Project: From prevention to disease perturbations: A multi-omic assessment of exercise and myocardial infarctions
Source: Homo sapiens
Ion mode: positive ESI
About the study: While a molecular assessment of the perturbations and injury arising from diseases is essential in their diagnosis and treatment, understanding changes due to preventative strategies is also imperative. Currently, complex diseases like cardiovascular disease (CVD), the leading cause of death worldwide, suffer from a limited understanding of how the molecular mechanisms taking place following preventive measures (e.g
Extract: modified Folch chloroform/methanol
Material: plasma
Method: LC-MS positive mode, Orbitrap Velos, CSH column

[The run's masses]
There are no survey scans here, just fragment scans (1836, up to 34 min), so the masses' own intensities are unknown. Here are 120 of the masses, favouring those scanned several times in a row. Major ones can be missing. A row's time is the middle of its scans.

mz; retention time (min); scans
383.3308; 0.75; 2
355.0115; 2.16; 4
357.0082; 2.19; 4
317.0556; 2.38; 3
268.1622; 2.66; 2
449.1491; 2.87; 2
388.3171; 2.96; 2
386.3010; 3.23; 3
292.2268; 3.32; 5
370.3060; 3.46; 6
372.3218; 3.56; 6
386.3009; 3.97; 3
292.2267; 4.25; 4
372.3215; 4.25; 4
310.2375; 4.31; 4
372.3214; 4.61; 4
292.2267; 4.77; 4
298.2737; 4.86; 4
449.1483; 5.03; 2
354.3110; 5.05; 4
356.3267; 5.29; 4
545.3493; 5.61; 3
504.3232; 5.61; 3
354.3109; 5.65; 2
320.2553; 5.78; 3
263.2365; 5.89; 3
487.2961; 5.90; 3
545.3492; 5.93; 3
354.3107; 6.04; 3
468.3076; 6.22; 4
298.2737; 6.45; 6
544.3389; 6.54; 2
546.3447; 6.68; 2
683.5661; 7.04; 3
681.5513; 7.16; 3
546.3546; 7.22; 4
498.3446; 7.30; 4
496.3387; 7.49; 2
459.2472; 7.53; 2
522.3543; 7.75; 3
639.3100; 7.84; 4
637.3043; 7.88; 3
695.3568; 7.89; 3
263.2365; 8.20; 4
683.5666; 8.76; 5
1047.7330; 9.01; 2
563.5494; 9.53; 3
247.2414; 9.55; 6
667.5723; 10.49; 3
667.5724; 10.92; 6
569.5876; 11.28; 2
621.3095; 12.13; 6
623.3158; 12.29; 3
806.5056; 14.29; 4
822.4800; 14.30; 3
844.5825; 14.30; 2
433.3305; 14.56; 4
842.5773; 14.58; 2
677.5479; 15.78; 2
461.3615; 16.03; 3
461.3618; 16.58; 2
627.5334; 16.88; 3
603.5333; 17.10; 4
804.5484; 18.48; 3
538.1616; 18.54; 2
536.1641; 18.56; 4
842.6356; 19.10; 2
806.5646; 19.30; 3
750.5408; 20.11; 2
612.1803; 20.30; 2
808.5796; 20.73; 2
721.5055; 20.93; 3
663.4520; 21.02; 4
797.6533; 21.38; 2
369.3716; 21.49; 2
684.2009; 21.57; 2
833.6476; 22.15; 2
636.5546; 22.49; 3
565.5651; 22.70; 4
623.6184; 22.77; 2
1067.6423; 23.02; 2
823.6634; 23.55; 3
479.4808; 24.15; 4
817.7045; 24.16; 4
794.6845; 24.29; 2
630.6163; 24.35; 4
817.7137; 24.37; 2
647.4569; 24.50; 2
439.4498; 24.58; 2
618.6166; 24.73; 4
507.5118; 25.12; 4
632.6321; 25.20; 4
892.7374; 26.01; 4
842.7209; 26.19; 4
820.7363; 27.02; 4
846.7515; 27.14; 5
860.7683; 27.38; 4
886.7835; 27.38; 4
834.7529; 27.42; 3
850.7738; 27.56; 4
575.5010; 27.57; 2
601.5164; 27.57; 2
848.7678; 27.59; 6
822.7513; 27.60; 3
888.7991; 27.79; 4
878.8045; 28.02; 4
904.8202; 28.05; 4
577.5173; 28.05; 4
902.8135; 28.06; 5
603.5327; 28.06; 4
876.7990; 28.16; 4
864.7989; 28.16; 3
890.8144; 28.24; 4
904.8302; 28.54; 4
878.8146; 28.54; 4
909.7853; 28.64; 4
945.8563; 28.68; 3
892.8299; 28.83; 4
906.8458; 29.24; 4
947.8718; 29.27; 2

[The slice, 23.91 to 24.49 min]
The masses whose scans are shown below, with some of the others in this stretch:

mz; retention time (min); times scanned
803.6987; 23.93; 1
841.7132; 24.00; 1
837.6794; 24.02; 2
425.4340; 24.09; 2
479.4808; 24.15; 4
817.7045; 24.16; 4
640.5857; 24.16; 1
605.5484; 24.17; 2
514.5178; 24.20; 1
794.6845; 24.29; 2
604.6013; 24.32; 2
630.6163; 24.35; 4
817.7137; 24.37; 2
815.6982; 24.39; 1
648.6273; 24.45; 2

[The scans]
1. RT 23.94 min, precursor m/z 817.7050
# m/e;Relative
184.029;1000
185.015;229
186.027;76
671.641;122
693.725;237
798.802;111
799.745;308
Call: The ion is C47H96N2O6P+. What was isolated is the M+2 isotope of that ion.

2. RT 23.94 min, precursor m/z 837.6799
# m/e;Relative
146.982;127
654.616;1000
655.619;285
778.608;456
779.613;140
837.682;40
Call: C47H95N2NaO6P+; most likely C47H95N2O6P as [M+Na]+. No structure assigned. (p = 0.99). Likely class: Sphingolipids.
Annotated peaks: 146.982 C2H5NaO4P+; 778.608 C44H86NNaO6P+; 837.682 C47H95N2NaO6P+ (precursor)

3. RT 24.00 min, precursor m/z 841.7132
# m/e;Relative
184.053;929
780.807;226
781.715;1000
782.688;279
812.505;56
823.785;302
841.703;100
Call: Ion formula probably C49H98N2O6P+. This scan alone may not settle the call.

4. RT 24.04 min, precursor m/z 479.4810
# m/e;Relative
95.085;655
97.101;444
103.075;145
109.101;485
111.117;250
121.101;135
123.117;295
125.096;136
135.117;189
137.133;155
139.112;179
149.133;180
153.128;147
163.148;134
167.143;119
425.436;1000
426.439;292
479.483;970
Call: Ion formula probably C32H63O2+. (p = 0.58).
Annotated peaks: 95.085 C7H11+; 97.101 C7H13+; 103.075 C5H11O2+; 109.101 C8H13+; 111.117 C8H15+; 121.101 C9H13+; 123.117 C9H15+; 125.096 C8H13O+; 135.117 C10H15+; 137.133 C10H17+; 139.112 C9H15O+; 149.133 C11H17+; 153.128 C10H17O+; 163.148 C12H19+; 167.143 C11H19O+; 425.436 C28H57O2+; 479.483 C32H63O2+ (precursor)

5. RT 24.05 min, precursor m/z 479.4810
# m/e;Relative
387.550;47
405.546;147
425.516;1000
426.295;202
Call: Ion formula probably C32H63O2+. Another ion of the same compound would help confirm this. Much of the strong signal is not assigned to this ion.

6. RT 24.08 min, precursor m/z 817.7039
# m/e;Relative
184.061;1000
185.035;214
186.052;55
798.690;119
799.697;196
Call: Ion formula probably C47H96N2O6P+. What was isolated is the M+2 isotope of that ion.

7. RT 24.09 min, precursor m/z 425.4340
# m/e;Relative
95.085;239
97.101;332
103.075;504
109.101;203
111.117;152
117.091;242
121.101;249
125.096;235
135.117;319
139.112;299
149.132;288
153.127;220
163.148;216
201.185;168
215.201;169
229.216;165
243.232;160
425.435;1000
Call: The ion is C28H57O2+. (p = 0.98).
Annotated peaks: 95.085 C7H11+; 97.101 C7H13+; 103.075 C5H11O2+; 109.101 C8H13+; 111.117 C8H15+; 117.091 C6H13O2+; 121.101 C9H13+; 125.096 C8H13O+; 135.117 C10H15+; 139.112 C9H15O+; 149.132 C11H17+; 153.127 C10H17O+; 163.148 C12H19+; 201.185 C12H25O2+; 215.201 C13H27O2+; 229.216 C14H29O2+; 243.232 C15H31O2+; 425.435 C28H57O2+ (precursor)

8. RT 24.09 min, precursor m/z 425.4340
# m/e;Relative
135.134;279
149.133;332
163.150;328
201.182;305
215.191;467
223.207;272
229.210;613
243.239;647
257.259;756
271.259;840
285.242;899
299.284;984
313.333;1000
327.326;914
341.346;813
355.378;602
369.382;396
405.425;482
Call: Ion formula probably C28H57O2+. Much of the strong signal is not assigned to this ion.

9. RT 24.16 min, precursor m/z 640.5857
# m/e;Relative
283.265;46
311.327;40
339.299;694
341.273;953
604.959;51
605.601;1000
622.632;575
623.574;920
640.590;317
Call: The ion is C39H78NO5+. This scan alone may not settle the call. Much of the strong signal is not assigned to this ion.

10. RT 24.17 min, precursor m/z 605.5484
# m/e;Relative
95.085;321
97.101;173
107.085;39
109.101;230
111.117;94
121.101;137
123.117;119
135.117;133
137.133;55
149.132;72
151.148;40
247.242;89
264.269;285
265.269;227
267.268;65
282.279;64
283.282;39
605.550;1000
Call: Ion formula probably C39H73O4+. This scan alone may not settle the call. (p = 0.75).
Annotated peaks: 95.085 C7H11+; 97.101 C7H13+; 107.085 C8H11+; 109.101 C8H13+; 111.117 C8H15+; 121.101 C9H13+; 123.117 C9H15+; 135.117 C10H15+; 137.133 C10H17+; 149.132 C11H17+; 151.148 C11H19+; 247.242 C18H31+; 267.268 C18H35O+; 605.550 C39H73O4+ (precursor)

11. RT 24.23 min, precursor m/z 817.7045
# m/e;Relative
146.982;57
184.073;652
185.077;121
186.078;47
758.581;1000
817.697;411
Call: Ion formula probably C47H96N2O6P+. What was isolated is the M+2 isotope of that ion.

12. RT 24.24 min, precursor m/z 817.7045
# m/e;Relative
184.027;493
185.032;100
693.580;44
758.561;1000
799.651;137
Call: Ion formula probably C47H96N2O6P+. What was isolated is the M+2 isotope of that ion.

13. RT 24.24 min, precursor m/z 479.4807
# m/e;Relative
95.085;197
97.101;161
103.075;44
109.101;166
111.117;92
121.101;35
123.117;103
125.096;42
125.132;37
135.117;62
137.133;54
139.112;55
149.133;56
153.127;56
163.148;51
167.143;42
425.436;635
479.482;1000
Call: Ion formula probably C32H63O2+. (p = 0.58).
Annotated peaks: 95.085 C7H11+; 97.101 C7H13+; 103.075 C5H11O2+; 109.101 C8H13+; 111.117 C8H15+; 121.101 C9H13+; 123.117 C9H15+; 125.096 C8H13O+; 125.132 C9H17+; 135.117 C10H15+; 137.133 C10H17+; 139.112 C9H15O+; 149.133 C11H17+; 153.127 C10H17O+; 163.148 C12H19+; 167.143 C11H19O+; 425.436 C28H57O2+; 479.482 C32H63O2+ (precursor)

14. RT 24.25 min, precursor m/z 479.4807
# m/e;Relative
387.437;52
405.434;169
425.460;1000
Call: Ion formula probably C32H63O2+. Another ion of the same compound would help confirm this. Much of the strong signal is not assigned to this ion.

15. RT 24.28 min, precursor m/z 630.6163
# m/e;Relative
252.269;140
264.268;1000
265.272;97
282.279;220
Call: Cer 18:1;O2/24:1, C42H81NO3, [M+H-H2O]+; ceramide by its class-specific fragments.
Annotated peaks: 252.269 C17H34N+; 264.268 C18H34N+; 282.279 C18H36NO+

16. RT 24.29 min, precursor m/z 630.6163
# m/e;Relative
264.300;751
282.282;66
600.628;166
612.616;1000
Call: Ion formula probably C42H80NO2+. This scan alone may not settle the call. Much of the strong signal is not assigned to this ion.

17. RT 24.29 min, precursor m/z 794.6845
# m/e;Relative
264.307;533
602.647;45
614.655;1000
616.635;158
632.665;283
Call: The ion is C48H92NO7+. This scan alone may not settle the call.

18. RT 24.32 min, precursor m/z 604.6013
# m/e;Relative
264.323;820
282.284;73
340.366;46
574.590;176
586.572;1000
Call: Likely inorganic or metal-containing ion. (p = 0.80)

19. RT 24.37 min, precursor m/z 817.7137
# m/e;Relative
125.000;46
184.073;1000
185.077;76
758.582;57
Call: sphingomyelin; SM 42:0;O2; C47H97N2O6P; [M+H]+. Sum composition; the individual chains are not resolved.
Annotated peaks: 125.000 C2H6O4P+; 184.073 C5H15NO4P+

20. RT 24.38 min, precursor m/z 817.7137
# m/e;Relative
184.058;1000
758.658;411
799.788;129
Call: Ion formula probably C47H98N2O6P+. This scan alone may not settle the call.

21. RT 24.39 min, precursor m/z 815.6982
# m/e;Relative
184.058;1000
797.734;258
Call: Ion formula probably C47H96N2O6P+. Much of the strong signal is not assigned to this ion.

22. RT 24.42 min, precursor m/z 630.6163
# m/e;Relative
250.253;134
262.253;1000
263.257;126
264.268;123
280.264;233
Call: The ion is C42H80NO2+. (p = 1.00). Likely class: Fatty Acyls.
Annotated peaks: 250.253 C17H32N+; 262.253 C18H32N+; 264.268 C18H34N+; 280.264 C18H34NO+

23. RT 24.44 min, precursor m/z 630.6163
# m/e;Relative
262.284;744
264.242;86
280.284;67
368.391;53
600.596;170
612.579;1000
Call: The ion is C42H80NO2+. This scan alone may not settle the call.

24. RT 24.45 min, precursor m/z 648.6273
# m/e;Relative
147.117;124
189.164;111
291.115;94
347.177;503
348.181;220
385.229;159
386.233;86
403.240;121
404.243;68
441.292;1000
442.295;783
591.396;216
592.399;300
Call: The ion is C42H82NO3+. This scan alone may not settle the call.

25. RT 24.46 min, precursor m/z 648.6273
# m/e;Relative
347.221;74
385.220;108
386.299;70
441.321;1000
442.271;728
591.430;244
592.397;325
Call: The ion is C42H82NO3+. This scan alone may not settle the call.

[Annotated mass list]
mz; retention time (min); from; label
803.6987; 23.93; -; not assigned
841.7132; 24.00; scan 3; tentatively C49H98N2O6P+
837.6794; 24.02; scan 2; probably C47H95N2O6P [M+Na]+
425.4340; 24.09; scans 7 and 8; C28H57O2+
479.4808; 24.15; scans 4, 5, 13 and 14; tentatively C32H63O2+
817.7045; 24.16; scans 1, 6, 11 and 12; perhaps an isotope peak of C47H96N2O6P+
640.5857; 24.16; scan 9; probably C39H78NO5+ (the spectrum may be mixed)
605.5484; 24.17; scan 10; tentatively C39H73O4+
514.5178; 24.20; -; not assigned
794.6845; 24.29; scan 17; probably C48H92NO7+
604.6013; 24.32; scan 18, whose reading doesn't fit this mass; not assigned
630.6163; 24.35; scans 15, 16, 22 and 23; Cer 18:1;O2/24:1, C42H81NO3 [M+H-H2O]+
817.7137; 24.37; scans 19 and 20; SM 42:0;O2, C47H97N2O6P [M+H]+
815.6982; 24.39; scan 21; tentatively C47H96N2O6P+ (the spectrum may be mixed)
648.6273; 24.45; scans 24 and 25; probably C42H82NO3+